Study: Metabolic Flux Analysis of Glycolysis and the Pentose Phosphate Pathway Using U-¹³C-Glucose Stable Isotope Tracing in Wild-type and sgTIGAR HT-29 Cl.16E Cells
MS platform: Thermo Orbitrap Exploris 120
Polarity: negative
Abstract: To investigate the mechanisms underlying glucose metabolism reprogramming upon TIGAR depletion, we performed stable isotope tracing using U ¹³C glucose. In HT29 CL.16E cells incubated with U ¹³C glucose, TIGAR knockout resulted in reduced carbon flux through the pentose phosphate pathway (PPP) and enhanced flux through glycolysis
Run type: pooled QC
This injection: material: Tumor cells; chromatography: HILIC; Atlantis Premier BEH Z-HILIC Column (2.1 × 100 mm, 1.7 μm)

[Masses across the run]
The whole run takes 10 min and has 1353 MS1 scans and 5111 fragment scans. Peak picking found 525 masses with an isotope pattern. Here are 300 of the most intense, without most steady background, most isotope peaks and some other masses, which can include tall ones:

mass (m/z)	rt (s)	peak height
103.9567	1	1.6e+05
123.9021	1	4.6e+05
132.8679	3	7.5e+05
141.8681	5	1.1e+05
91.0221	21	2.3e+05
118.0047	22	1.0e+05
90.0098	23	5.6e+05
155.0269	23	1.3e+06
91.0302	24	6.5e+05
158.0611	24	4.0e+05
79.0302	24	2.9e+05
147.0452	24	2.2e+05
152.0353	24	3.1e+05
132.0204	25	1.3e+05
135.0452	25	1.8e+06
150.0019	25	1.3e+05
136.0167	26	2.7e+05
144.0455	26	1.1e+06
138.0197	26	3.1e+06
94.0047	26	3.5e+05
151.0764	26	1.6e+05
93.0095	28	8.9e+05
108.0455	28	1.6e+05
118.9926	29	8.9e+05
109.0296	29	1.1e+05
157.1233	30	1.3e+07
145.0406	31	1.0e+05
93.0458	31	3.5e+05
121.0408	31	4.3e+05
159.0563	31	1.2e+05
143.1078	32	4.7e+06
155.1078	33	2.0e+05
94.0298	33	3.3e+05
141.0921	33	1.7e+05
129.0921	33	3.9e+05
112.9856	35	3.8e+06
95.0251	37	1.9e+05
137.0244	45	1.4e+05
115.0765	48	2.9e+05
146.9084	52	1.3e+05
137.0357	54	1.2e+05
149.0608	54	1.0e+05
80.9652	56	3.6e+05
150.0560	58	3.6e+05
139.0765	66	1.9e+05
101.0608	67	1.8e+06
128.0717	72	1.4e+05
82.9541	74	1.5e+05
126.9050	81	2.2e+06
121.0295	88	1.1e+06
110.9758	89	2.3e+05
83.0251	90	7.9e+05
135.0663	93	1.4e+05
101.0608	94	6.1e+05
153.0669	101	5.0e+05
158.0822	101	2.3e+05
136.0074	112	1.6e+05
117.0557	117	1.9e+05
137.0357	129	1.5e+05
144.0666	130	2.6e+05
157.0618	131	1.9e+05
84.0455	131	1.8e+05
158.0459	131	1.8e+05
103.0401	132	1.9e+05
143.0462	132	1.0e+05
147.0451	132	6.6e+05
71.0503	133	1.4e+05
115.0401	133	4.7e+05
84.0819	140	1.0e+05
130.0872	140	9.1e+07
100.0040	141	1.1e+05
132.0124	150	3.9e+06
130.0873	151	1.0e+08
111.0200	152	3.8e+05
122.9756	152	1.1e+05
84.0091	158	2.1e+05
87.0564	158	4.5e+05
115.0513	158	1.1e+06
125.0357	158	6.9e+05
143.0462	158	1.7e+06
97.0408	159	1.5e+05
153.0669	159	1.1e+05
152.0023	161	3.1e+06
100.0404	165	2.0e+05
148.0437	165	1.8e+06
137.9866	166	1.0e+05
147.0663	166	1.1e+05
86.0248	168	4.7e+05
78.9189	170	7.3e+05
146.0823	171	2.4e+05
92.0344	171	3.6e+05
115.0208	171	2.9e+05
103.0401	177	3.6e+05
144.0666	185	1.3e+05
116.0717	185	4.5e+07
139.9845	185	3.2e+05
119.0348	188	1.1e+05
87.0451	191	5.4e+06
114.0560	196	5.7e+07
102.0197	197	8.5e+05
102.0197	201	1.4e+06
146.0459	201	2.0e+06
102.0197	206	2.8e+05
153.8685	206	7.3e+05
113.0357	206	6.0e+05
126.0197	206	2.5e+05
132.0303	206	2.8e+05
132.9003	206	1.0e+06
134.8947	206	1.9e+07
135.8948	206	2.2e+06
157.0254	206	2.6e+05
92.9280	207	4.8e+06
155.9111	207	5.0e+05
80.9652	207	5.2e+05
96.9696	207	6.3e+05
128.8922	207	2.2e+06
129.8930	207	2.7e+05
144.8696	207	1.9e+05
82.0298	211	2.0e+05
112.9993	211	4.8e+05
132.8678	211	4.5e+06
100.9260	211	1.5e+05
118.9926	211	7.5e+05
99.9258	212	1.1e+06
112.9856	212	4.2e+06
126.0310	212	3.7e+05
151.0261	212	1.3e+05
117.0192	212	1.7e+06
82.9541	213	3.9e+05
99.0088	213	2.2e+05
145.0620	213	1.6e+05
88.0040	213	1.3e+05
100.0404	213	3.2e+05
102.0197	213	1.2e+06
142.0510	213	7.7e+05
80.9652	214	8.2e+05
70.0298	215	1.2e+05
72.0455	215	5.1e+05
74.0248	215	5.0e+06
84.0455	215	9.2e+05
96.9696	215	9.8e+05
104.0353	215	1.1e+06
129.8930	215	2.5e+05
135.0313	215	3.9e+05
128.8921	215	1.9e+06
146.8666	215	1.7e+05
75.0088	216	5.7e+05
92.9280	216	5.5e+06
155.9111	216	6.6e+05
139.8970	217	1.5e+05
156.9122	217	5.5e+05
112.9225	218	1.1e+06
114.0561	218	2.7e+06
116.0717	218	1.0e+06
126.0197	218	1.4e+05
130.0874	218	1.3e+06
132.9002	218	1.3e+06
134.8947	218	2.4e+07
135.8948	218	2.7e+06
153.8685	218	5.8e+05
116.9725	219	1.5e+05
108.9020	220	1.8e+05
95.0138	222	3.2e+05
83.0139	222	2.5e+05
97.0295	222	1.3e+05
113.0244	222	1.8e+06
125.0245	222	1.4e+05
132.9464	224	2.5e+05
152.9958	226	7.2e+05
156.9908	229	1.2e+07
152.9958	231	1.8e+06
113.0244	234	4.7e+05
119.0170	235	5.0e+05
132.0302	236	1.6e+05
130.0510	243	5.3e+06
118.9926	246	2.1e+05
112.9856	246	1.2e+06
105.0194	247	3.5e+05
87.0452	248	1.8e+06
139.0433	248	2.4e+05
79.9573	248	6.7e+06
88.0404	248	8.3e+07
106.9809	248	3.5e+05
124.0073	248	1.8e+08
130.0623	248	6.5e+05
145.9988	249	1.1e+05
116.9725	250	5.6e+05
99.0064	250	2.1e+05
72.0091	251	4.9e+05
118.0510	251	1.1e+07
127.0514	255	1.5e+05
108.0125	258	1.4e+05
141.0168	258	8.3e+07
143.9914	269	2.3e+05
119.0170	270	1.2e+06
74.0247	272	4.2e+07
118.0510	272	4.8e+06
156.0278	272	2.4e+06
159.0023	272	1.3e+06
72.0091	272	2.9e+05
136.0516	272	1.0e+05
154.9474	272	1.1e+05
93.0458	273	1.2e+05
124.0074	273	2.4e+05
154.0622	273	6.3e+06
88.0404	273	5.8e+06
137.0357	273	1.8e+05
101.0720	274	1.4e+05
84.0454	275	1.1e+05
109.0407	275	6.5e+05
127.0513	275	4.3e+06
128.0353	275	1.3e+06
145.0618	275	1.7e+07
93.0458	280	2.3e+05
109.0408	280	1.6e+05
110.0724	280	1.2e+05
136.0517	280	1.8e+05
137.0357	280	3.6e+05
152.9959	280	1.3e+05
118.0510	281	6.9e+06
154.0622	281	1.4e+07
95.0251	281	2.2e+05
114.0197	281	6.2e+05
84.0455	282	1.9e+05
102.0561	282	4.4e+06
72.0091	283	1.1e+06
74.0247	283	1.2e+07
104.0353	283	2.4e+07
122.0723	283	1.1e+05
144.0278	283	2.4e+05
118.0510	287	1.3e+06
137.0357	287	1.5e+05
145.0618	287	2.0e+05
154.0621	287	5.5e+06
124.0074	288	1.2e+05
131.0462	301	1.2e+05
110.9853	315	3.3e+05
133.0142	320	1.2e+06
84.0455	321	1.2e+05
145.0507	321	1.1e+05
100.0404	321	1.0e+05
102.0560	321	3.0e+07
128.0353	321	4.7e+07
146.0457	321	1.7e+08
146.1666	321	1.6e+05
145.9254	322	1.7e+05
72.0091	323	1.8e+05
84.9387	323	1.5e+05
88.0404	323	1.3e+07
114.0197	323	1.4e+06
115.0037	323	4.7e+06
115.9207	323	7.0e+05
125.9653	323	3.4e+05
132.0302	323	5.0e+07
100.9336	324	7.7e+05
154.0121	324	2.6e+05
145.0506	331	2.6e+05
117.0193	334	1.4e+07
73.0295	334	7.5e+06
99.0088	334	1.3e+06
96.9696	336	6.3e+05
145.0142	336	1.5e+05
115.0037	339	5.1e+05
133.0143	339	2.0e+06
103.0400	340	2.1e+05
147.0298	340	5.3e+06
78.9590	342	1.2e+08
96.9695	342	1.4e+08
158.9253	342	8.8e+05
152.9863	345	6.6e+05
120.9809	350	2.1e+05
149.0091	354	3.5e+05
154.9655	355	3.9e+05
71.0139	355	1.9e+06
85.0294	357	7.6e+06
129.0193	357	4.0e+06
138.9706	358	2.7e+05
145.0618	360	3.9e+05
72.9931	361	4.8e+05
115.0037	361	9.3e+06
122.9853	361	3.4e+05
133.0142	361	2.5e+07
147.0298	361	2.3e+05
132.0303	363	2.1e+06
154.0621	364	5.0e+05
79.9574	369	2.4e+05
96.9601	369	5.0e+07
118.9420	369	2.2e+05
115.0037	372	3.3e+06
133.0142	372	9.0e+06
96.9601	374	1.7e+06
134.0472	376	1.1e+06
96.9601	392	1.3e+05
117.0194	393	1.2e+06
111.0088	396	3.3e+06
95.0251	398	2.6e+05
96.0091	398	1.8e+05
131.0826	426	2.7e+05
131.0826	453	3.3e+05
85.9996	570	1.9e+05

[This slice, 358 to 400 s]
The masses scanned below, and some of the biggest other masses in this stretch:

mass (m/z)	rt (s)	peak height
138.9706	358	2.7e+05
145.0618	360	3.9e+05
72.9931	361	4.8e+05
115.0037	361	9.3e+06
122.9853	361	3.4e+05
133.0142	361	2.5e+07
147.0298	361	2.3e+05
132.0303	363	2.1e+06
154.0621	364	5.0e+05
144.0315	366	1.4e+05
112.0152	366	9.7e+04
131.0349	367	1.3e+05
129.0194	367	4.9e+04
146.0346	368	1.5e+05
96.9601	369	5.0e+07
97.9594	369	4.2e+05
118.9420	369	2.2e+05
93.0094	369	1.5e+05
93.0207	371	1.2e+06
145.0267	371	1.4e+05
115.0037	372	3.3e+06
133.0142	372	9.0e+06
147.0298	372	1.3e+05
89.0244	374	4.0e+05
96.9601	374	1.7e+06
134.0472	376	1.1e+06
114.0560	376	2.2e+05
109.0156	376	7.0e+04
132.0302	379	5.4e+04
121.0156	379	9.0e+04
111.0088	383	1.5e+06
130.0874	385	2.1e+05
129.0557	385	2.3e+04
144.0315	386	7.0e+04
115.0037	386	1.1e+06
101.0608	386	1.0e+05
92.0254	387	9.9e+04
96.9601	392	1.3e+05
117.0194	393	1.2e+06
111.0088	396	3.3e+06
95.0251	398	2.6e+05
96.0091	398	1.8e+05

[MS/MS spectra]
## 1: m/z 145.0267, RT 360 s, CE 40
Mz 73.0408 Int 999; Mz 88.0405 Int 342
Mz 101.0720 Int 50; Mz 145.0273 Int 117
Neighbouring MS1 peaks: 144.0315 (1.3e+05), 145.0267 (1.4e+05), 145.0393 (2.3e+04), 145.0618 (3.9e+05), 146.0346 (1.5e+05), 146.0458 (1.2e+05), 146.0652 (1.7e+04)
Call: Tentative composition C5HN6-. A better scan would help confirm this. Much of the strong signal is not assigned to this ion. The spectrum may be mixed.

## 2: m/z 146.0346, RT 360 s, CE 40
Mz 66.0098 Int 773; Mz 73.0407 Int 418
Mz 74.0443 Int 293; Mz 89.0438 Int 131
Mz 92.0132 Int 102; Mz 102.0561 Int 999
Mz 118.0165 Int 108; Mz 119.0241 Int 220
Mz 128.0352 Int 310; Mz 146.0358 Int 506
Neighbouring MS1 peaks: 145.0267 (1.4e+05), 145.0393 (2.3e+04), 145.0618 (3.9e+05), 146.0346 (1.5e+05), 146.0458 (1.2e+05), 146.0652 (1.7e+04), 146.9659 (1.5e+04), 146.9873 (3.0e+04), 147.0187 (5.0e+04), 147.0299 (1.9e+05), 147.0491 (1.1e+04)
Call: By mass alone: 73.0407 C2H5N2O-. The spectrum may be mixed.

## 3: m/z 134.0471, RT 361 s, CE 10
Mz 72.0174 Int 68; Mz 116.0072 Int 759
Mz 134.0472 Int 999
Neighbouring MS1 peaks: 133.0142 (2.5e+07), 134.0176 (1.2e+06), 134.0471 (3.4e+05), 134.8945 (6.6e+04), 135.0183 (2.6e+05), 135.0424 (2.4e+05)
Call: Tentative composition C5H4N5-. A better scan would help confirm this. The spectrum may be mixed.

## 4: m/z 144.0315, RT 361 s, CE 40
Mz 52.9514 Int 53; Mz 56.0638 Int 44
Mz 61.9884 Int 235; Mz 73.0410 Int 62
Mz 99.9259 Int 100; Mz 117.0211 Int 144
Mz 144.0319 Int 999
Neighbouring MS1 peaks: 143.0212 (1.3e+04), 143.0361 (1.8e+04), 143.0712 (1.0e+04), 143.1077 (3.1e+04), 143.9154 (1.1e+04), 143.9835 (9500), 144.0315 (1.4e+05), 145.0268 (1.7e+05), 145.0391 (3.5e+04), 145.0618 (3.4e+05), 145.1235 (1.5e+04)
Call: Tentative composition C6H2N5-.

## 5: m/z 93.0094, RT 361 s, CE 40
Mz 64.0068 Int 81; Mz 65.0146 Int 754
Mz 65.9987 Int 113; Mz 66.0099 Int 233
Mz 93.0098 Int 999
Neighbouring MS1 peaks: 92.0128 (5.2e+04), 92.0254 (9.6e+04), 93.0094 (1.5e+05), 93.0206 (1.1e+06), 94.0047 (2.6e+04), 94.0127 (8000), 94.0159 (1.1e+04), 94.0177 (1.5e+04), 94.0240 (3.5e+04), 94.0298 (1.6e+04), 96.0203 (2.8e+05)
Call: C4HN2O-; most likely C4H2N2O as [M-H]-. No structure assigned. Estimated probability 0.97.
Peaks:
- m/z 93.0098 precursor
- m/z 65.9987 C3NO- (HCN lost)
- m/z 65.0146 C3HN2- (CO lost)
- m/z 64.0068 C3N2-•
Ranked candidates for C4H2N2O [M-H]-:
- 2-(hydroxymethylidene)propanedinitrile, N#CC(C#N)=CO (29%)
- other (71%)

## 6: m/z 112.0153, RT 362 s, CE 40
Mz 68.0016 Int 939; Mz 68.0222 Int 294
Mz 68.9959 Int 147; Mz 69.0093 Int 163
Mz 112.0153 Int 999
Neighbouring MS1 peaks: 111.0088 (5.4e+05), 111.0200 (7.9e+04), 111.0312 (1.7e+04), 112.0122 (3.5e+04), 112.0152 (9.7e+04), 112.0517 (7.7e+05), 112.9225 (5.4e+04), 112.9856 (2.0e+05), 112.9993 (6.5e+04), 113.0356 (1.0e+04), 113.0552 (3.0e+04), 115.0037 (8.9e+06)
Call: C3H2N3O2-; most likely C3H3N3O2 as [M-H]-. No structure assigned. Estimated probability 0.98.
Peaks:
- m/z 112.0153 precursor
- m/z 69.0093 C2HN2O- (HNCO lost)
- m/z 68.0016 C2N2O-•
Ranked candidates for C3H3N3O2 [M-H]-:
- 2-amino-1H-imidazole-4,5-dione, NC1=NC(=O)C(=O)N1 (16%)
- 1H-1,3,5-triazine-2,4-dione, O=c1nc[nH]c(=O)[nH]1 (7%)
- other (77%)

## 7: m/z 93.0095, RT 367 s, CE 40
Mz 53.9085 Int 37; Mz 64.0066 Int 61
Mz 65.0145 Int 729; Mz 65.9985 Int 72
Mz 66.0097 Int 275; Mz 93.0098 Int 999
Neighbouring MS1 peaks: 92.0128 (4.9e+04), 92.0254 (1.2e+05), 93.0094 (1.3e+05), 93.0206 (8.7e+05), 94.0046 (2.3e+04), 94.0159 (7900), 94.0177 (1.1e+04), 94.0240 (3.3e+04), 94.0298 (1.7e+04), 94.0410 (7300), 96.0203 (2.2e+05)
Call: C4HN2O-; most likely C4H2N2O as [M-H]-. No structure assigned. Estimated probability 0.97.
Peaks:
- m/z 93.0098 precursor
- m/z 65.9985 C3NO- (HCN lost)
- m/z 65.0145 C3HN2- (CO lost)
Ranked candidates for C4H2N2O [M-H]-:
- 2-(hydroxymethylidene)propanedinitrile, N#CC(C#N)=CO (29%)
- other (71%)

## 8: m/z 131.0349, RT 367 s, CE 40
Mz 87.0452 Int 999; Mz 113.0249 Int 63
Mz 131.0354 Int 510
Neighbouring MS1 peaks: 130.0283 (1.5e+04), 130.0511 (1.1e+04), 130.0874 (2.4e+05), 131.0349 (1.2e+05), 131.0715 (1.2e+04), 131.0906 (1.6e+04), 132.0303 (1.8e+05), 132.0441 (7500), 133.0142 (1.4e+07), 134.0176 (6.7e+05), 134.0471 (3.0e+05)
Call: Ion formula C5H7O4-; adduct and structure open. Estimated probability 1.00.
Peaks:
- m/z 131.0354 precursor
- m/z 113.0249 C5H5O3- (H2O lost)
- m/z 87.0452 C4H7O2- (CO2 lost)

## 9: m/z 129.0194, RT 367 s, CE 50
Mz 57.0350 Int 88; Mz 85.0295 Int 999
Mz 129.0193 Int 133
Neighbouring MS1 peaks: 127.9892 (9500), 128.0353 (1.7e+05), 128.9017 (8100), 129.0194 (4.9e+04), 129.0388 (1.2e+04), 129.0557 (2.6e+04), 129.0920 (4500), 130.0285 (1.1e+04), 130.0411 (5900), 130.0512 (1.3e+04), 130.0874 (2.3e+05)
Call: Ion formula C5H5O4-; adduct and structure open. Estimated probability 1.00.
Peaks:
- m/z 129.0193 precursor
- m/z 85.0295 C4H5O2- (CO2 lost)
- m/z 57.0350 C3H5O- (C2O3 lost)

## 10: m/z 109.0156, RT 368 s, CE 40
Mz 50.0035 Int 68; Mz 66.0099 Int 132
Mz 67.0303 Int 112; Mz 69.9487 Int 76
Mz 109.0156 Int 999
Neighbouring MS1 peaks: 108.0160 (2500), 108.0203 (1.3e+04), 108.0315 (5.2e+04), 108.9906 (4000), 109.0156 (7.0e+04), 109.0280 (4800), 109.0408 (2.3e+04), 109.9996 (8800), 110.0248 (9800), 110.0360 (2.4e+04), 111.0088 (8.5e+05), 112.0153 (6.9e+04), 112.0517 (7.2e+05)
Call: C3HN4O-; most likely C3H2N4O as [M-H]-. No structure assigned.

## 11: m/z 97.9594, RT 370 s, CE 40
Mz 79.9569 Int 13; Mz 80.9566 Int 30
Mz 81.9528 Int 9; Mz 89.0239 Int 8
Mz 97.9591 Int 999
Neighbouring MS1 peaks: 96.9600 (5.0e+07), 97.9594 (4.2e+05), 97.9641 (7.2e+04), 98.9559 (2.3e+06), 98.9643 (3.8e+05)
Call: Reads as inorganic or metal-containing ion. Estimated probability 0.65.

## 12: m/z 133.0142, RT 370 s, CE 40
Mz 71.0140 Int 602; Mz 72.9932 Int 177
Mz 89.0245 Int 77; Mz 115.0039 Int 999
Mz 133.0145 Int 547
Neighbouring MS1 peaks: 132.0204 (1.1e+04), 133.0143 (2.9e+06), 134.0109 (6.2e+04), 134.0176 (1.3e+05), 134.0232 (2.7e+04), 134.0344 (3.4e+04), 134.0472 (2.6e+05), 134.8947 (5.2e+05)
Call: [M-H]-, C4H6O5, O=C(O)CC(O)C(=O)O, Malic acid [level 2]. Class: Organic acids and derivatives > Hydroxy acids and derivatives.
Peaks:
- m/z 133.0145 precursor
- m/z 115.0039 C4H3O4- (H2O lost)
- m/z 89.0245 C3H5O3- (CO2 lost)
- m/z 72.9932 C2HO3- (C2H4O2 lost)
- m/z 71.0140 C3H3O2- (CH2O3 lost)

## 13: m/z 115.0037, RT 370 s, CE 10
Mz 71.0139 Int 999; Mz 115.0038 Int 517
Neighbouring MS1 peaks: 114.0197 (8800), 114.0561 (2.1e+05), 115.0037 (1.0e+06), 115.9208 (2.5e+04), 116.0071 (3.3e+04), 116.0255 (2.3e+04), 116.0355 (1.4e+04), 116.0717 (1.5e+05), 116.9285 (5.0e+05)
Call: Comes out with scan 12, and together they fit one molecule, C4H6O5, as [M-H]- there and [M-H-H2O]- here. The ion is then C4H3O4-.
Peaks:
- m/z 115.0038 precursor
- m/z 71.0139 C3H3O2- (CO2 lost)

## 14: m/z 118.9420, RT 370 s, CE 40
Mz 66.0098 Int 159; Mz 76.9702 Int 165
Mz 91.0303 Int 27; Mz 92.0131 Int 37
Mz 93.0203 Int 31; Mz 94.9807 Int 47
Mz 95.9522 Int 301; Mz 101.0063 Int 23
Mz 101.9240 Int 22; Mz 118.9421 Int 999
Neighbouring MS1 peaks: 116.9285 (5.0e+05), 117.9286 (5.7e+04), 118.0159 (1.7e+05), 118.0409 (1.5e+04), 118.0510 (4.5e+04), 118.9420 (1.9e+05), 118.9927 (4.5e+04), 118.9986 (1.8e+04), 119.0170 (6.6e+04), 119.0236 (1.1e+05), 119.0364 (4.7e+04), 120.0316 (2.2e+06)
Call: Not annotated. The spectrum may be mixed.

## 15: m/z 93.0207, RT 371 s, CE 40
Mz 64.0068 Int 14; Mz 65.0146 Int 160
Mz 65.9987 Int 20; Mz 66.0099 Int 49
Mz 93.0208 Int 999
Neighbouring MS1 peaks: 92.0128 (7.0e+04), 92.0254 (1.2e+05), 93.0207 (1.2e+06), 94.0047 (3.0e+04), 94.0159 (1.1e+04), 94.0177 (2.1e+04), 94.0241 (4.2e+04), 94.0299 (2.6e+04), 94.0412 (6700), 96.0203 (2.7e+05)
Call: C3HN4-; most likely C3H2N4 as [M-H]-. No structure assigned.

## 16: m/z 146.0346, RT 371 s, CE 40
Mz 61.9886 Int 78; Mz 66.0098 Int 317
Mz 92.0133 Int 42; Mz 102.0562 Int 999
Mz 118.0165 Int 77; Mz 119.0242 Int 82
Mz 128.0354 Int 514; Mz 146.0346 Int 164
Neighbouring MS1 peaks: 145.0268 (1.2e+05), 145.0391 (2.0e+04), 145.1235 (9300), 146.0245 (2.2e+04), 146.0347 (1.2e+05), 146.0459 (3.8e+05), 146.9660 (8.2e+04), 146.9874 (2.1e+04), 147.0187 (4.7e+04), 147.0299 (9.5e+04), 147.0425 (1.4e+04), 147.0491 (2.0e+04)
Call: Unknown. The spectrum may be mixed.

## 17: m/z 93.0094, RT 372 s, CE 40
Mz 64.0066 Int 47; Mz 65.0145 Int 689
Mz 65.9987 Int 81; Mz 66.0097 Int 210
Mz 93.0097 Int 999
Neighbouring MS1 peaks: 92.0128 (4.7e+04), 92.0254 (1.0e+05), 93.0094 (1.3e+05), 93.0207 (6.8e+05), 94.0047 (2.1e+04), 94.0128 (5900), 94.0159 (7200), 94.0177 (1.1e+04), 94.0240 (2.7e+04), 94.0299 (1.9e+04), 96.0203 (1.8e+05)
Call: C4HN2O-; most likely C4H2N2O as [M-H]-. No structure assigned. Estimated probability 0.97.
Peaks:
- m/z 93.0097 precursor
- m/z 65.9987 C3NO- (HCN lost)
- m/z 65.0145 C3HN2- (CO lost)
Ranked candidates for C4H2N2O [M-H]-:
- 2-(hydroxymethylidene)propanedinitrile, N#CC(C#N)=CO (29%)
- other (71%)

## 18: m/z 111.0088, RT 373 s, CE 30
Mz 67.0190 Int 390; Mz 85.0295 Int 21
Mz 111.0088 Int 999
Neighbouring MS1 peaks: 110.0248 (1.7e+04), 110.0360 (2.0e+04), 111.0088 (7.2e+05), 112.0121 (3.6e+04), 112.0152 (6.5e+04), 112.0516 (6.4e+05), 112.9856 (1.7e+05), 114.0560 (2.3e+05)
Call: C5H3O3-; most likely C5H4O3 as [M-H]-. No structure assigned. Estimated probability 0.93.
Peaks:
- m/z 111.0088 precursor
- m/z 67.0190 C4H3O- (CO2 lost)
Ranked candidates for C5H4O3 [M-H]-:
- 3-Furoic acid, O=C(O)c1ccoc1 (37%)
- 5-oxo-2H-furan-3-carbaldehyde, O=CC1=CC(=O)OC1 (6%)
- 2-Furoic acid, O=C(O)c1ccco1 (5%)
- other (52%)

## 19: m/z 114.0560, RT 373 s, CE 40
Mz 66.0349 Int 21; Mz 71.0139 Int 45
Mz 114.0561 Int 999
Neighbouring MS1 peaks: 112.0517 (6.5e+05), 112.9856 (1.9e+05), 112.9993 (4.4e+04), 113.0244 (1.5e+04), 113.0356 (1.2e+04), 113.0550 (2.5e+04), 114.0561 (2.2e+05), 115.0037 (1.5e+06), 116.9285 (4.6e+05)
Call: Ion formula C5H8NO2-; adduct and structure open. Estimated probability 1.00.
Peaks:
- m/z 114.0561 precursor
- m/z 71.0139 C3H3O2- (C2H5N lost)
- m/z 66.0349 C4H4N- (CH4O2 lost)

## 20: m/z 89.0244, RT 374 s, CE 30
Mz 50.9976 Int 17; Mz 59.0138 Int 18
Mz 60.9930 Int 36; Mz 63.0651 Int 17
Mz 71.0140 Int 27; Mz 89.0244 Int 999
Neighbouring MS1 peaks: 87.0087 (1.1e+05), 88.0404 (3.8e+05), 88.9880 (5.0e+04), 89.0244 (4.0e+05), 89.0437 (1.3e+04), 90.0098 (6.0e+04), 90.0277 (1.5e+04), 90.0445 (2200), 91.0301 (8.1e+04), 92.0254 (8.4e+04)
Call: C3H5O3-; most likely C3H6O3 as [M-H]-. No structure assigned. Estimated probability 0.96.
Peaks:
- m/z 89.0244 precursor
- m/z 71.0140 C3H3O2- (H2O lost)
- m/z 60.9930 CHO3- (C2H4 lost)
- m/z 59.0138 C2H3O2- (CH2O lost)
Ranked candidates for C3H6O3 [M-H]-:
- Dihydroxyacetone, O=C(CO)CO (37%)
- 2-hydroperoxypropanal, CC(C=O)OO (5%)
- Glyceraldehyde, O=CC(O)CO (4%)
- other (54%)

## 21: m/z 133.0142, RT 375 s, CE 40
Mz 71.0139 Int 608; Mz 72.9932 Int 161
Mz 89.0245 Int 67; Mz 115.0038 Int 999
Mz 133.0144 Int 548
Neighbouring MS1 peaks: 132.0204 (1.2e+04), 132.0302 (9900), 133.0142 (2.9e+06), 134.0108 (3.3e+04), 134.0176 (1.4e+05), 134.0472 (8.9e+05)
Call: Ion formula C4H5O5-; adduct and structure open. Estimated probability 1.00. Likely class: Hydroxy acids and derivatives.
Peaks:
- m/z 133.0144 precursor
- m/z 115.0038 C4H3O4- (H2O lost)
- m/z 89.0245 C3H5O3- (CO2 lost)
- m/z 72.9932 C2HO3- (C2H4O2 lost)
- m/z 71.0139 C3H3O2- (CH2O3 lost)

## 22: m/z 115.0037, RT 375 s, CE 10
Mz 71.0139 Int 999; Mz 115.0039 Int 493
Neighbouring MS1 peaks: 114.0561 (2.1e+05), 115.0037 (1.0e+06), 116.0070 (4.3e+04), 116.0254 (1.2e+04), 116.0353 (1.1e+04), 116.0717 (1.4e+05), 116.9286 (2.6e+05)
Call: Elutes with scan 12, and together they fit one molecule, C4H6O5, as [M-H]- there and [M-H-H2O]- here. The ion is then C4H3O4-.
Peaks:
- m/z 115.0039 precursor
- m/z 71.0139 C3H3O2- (CO2 lost)

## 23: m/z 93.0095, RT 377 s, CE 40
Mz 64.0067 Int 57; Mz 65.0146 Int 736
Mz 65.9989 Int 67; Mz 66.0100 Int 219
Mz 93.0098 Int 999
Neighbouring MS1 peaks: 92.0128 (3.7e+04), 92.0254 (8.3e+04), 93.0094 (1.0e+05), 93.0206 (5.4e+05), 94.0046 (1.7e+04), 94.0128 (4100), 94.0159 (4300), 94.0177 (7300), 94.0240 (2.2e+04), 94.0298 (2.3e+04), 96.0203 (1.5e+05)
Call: C4HN2O-; most likely C4H2N2O as [M-H]-. No structure assigned. Estimated probability 0.97.
Peaks:
- m/z 93.0098 precursor
- m/z 65.9989 C3NO- (HCN lost)
- m/z 65.0146 C3HN2- (CO lost)
Ranked candidates for C4H2N2O [M-H]-:
- 2-(hydroxymethylidene)propanedinitrile, N#CC(C#N)=CO (29%)
- other (71%)

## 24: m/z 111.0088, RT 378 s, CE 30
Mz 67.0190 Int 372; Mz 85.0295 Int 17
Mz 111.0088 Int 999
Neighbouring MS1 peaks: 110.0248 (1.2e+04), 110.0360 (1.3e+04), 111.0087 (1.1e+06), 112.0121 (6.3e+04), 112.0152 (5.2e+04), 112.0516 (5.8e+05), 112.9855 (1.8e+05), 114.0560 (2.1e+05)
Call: C5H3O3-; most likely C5H4O3 as [M-H]-. No structure assigned. Estimated probability 0.99.
Peaks:
- m/z 111.0088 precursor
- m/z 67.0190 C4H3O- (CO2 lost)
Ranked candidates for C5H4O3 [M-H]-:
- Citraconic anhydride, CC1=CC(=O)OC1=O (9%)
- 2-Furoic acid, O=C(O)c1ccco1 (5%)
- 4-hydroxy-5-methylidenefuran-2-one, C=C1OC(=O)C=C1O (4%)
- 3-Furoic acid, O=C(O)c1ccoc1 (4%)
- C=C1C=C(O)C(=O)O1 (in silico) (3%)
- other (75%)

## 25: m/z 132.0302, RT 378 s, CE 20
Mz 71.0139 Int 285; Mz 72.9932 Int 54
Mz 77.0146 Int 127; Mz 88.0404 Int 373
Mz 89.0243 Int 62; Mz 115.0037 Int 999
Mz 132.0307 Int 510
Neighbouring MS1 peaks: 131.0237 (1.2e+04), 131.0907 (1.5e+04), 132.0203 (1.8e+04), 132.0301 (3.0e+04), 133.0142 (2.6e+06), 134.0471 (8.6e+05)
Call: Ion formula C4H6NO4-; adduct and structure open. Estimated probability 1.00. Likely class: Carboxylic acids and derivatives.
Peaks:
- m/z 132.0307 precursor
- m/z 115.0037 C4H3O4- (NH3 lost)
- m/z 89.0243 C3H5O3- (HNCO lost)
- m/z 88.0404 C3H6NO2- (CO2 lost)
- m/z 72.9932 C2HO3- (C2H5NO lost)
- m/z 71.0139 C3H3O2- (CH3NO2 lost)

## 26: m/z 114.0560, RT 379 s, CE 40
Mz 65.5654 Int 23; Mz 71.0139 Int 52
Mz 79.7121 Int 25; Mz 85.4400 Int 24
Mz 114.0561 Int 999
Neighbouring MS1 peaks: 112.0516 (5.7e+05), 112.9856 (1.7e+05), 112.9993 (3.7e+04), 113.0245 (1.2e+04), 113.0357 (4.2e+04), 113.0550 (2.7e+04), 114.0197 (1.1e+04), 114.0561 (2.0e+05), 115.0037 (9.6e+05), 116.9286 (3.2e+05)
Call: Ion formula C5H8NO2-; adduct and structure open. A better scan would help confirm this.

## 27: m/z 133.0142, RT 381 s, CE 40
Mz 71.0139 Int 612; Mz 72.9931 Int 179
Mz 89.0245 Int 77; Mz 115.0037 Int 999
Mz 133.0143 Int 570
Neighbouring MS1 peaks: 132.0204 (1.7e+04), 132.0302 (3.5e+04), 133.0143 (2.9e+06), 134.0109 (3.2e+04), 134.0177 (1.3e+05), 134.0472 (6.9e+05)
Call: Ion formula C4H5O5-; adduct and structure open. Estimated probability 1.00. Likely class: Hydroxy acids and derivatives.
Peaks:
- m/z 133.0143 precursor
- m/z 115.0037 C4H3O4- (H2O lost)
- m/z 89.0245 C3H5O3- (CO2 lost)
- m/z 72.9931 C2HO3- (C2H4O2 lost)
- m/z 71.0139 C3H3O2- (CH2O3 lost)

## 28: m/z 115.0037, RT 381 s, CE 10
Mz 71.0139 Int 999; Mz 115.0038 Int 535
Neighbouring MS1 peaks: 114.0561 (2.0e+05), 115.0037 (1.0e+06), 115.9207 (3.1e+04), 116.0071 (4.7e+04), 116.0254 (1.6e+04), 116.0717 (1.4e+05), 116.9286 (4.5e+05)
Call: Elutes with scan 12, and the two masses fit one molecule, C4H6O5, as [M-H]- there and [M-H-H2O]- here. So this ion is probably C4H3O4-.
Peaks:
- m/z 115.0038 precursor
- m/z 71.0139 C3H3O2- (CO2 lost)

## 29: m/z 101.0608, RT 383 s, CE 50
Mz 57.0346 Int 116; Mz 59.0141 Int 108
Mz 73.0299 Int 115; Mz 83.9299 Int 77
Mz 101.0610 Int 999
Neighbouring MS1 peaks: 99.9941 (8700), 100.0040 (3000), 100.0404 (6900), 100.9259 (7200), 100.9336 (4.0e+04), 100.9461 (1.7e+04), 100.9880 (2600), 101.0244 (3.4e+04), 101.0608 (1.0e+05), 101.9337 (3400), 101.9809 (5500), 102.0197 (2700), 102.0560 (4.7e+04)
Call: C5H9O2-; most likely C5H10O2 as [M-H]-. No structure assigned. Estimated probability 0.95.
Peaks:
- m/z 101.0610 precursor
- m/z 73.0299 C3H5O2- (C2H4 lost)
- m/z 59.0141 C2H3O2- (C3H6 lost)
- m/z 57.0346 C3H5O- (C2H4O lost)
Ranked candidates for C5H10O2 [M-H]-:
- 2-methylbutanoate, CCC(C)C(=O)O (17%)
- Pivalic acid, CC(C)(C)C(=O)O (9%)
- Ethyl propionate, CCOC(=O)CC (6%)
- other (68%)

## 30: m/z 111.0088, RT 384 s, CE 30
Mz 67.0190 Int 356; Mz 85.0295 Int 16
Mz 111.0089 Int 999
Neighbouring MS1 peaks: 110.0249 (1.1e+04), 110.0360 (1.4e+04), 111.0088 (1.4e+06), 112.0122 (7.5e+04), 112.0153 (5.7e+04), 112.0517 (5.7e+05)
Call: C5H3O3-; most likely C5H4O3 as [M-H]-. No structure assigned. Estimated probability 0.99.
Peaks:
- m/z 111.0089 precursor
- m/z 67.0190 C4H3O- (CO2 lost)
Ranked candidates for C5H4O3 [M-H]-:
- Citraconic anhydride, CC1=CC(=O)OC1=O (9%)
- 2-Furoic acid, O=C(O)c1ccco1 (5%)
- 4-hydroxy-5-methylidenefuran-2-one, C=C1OC(=O)C=C1O (4%)
- 3-Furoic acid, O=C(O)c1ccoc1 (4%)
- C=C1C=C(O)C(=O)O1 (in silico) (3%)
- other (75%)

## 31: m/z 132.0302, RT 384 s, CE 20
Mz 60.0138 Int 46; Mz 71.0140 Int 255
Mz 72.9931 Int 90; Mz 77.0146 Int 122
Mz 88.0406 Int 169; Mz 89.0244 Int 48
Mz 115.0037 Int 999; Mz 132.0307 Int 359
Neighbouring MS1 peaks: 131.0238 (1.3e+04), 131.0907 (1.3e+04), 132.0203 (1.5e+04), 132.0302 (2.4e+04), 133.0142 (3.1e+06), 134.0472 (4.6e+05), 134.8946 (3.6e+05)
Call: Ion formula C4H6NO4-; adduct and structure open. Estimated probability 1.00. Likely class: Carboxylic acids and derivatives.
Peaks:
- m/z 132.0307 precursor
- m/z 115.0037 C4H3O4- (NH3 lost)
- m/z 89.0244 C3H5O3- (HNCO lost)
- m/z 88.0406 C3H6NO2- (CO2 lost)
- m/z 72.9931 C2HO3- (C2H5NO lost)
- m/z 71.0140 C3H3O2- (CH3NO2 lost)

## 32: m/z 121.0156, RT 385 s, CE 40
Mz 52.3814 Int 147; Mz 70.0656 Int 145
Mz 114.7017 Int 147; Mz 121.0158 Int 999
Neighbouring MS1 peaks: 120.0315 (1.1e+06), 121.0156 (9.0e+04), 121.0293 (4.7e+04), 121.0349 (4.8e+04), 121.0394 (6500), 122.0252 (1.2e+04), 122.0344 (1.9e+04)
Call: Tentative composition C4HN4O-. A better scan would help confirm this. The spectrum may be mixed.

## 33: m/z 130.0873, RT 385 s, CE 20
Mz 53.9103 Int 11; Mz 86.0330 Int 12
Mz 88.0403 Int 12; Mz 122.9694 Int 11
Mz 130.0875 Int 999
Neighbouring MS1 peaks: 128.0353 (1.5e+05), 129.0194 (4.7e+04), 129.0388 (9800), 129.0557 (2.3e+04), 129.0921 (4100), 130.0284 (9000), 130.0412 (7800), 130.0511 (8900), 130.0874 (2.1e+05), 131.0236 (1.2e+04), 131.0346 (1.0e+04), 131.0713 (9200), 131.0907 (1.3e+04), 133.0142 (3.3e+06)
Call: C6H12NO2-; most likely C6H13NO2 as [M-H]-. No structure assigned.

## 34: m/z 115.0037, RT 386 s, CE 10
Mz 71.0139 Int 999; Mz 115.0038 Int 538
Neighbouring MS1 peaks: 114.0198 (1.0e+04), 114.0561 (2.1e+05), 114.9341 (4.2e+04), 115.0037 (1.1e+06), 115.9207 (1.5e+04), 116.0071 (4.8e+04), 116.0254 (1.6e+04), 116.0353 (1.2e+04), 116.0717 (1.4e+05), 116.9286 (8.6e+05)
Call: Ion formula C4H3O4-; adduct and structure open. Estimated probability 1.00.
Peaks:
- m/z 115.0038 precursor
- m/z 71.0139 C3H3O2- (CO2 lost)

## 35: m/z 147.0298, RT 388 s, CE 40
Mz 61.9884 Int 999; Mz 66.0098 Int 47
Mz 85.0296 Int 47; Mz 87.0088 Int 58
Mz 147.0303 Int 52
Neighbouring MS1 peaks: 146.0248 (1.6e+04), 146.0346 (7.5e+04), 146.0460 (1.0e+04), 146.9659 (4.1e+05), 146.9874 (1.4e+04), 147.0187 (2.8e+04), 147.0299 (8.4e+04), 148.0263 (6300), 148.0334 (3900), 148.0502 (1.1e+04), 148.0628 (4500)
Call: Ion formula C5H7O5-; adduct and structure open. Much of the strong signal is not assigned to this ion. The spectrum may be mixed.

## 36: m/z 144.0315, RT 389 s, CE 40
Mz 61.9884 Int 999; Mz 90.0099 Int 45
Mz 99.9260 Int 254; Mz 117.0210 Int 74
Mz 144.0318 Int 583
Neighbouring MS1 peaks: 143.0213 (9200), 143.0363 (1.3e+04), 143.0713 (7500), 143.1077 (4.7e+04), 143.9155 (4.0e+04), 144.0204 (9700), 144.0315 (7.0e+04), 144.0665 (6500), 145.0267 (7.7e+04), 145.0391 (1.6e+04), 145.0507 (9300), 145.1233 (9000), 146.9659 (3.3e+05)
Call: Tentative composition C6H2N5-. Much of the strong signal is not assigned to this ion. The spectrum may be mixed.

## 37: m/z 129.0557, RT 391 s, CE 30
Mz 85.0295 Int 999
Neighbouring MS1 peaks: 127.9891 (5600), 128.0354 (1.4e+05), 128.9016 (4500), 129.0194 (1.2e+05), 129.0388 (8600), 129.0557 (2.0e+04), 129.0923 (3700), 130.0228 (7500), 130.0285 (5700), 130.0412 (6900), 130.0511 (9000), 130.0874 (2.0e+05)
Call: Ion formula C6H9O3-; adduct and structure open. Estimated probability 1.00.
Peaks:
- m/z 85.0295 C4H5O2- (C2H4O lost)

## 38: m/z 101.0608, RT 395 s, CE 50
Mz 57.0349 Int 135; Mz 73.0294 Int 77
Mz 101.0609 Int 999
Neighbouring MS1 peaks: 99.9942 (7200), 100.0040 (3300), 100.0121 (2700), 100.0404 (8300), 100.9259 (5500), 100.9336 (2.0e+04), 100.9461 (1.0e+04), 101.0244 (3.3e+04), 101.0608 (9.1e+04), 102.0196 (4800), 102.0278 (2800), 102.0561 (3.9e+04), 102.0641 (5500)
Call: C5H9O2-; most likely C5H10O2 as [M-H]-. No structure assigned. Estimated probability 0.96.
Peaks:
- m/z 101.0609 precursor
- m/z 73.0294 C3H5O2- (C2H4 lost)
- m/z 57.0349 C3H5O- (C2H4O lost)
Ranked candidates for C5H10O2 [M-H]-:
- isovalerate, CC(C)CC(=O)O (12%)
- 2-methylbutanoate, CCC(C)C(=O)O (8%)
- Pivalic acid, CC(C)(C)C(=O)O (6%)
- other (74%)

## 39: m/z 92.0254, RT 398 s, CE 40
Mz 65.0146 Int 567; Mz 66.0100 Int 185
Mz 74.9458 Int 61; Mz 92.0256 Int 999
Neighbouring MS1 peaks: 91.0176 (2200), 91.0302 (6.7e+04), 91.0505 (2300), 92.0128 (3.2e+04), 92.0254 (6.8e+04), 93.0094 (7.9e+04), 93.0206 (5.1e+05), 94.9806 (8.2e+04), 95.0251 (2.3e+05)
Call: C4H2N3-; most likely C4H3N3 as [M-H]-. No structure assigned. Estimated probability 0.92.
Peaks:
- m/z 92.0256 precursor
- m/z 65.0146 C3HN2- (HCN lost)

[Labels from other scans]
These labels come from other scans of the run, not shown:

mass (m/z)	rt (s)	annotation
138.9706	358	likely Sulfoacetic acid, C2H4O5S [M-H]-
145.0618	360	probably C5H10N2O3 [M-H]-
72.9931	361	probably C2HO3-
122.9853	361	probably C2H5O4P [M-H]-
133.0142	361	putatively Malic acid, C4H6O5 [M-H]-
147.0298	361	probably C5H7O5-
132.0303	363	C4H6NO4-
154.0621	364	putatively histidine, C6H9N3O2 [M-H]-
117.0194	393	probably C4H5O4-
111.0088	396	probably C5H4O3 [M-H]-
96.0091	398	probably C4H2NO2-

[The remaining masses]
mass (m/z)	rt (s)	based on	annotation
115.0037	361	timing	probably [M-H-H2O]- of the molecule that gives 133.0142 (putatively Malic acid)
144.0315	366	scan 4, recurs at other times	tentatively C6H2N5- (perhaps background, or a peak's tail)
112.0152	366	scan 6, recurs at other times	probably C3H3N3O2 [M-H]- (perhaps background, or a peak's tail)
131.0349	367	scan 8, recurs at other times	C5H7O4- (perhaps background, or a peak's tail)
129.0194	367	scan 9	C5H5O4-
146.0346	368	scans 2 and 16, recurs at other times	not assigned (perhaps background, or a peak's tail)
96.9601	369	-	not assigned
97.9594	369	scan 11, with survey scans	probably an isotope peak of 96.9601
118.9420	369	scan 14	not assigned
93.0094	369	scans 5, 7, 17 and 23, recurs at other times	probably C4H2N2O [M-H]- (perhaps background, or a peak's tail)
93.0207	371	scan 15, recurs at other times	probably C3H2N4 [M-H]- (perhaps background, or a peak's tail)
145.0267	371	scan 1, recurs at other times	tentatively C5HN6- (the spectrum may be mixed) (perhaps background, or a peak's tail)
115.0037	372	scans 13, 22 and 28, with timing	probably [M-H-H2O]- of the molecule that gives 133.0142 (putatively Malic acid)
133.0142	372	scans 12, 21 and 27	putatively Malic acid, C4H6O5 [M-H]-
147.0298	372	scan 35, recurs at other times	probably C5H7O5- (the spectrum may be mixed) (perhaps background, or a peak's tail)
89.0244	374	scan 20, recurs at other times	probably C3H6O3 [M-H]- (perhaps background, or a peak's tail)
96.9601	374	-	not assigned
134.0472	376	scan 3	tentatively C5H4N5- (the spectrum may be mixed)
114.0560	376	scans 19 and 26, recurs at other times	C5H8NO2- (perhaps background, or a peak's tail)
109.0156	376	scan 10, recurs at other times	probably C3H2N4O [M-H]- (perhaps background, or a peak's tail)
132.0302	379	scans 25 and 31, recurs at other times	C4H6NO4- (perhaps background, or a peak's tail)
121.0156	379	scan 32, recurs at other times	tentatively C4HN4O- (the spectrum may be mixed) (perhaps background, or a peak's tail)
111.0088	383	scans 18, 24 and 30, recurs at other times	probably C5H4O3 [M-H]- (perhaps background, or a peak's tail)
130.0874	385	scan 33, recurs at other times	probably C6H13NO2 [M-H]- (perhaps background, or a peak's tail)
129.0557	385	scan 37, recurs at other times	C6H9O3- (perhaps background, or a peak's tail)
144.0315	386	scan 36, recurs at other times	tentatively C6H2N5- (the spectrum may be mixed) (perhaps background, or a peak's tail)
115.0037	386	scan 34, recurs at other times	C4H3O4- (perhaps background, or a peak's tail)
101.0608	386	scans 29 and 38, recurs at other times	probably C5H10O2 [M-H]- (perhaps background, or a peak's tail)
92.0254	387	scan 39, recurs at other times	probably C4H3N3 [M-H]- (perhaps background, or a peak's tail)
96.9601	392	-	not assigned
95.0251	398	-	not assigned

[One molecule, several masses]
- At 361 s, 2 masses probably come from one molecule, putatively Malic acid (C4H6O5): 133.0142 [M-H]- and 115.0037 [M-H-H2O]-.
- At 372 s, 2 masses probably come from one molecule, putatively Malic acid (C4H6O5): 133.0142 [M-H]- and 115.0037 [M-H-H2O]-.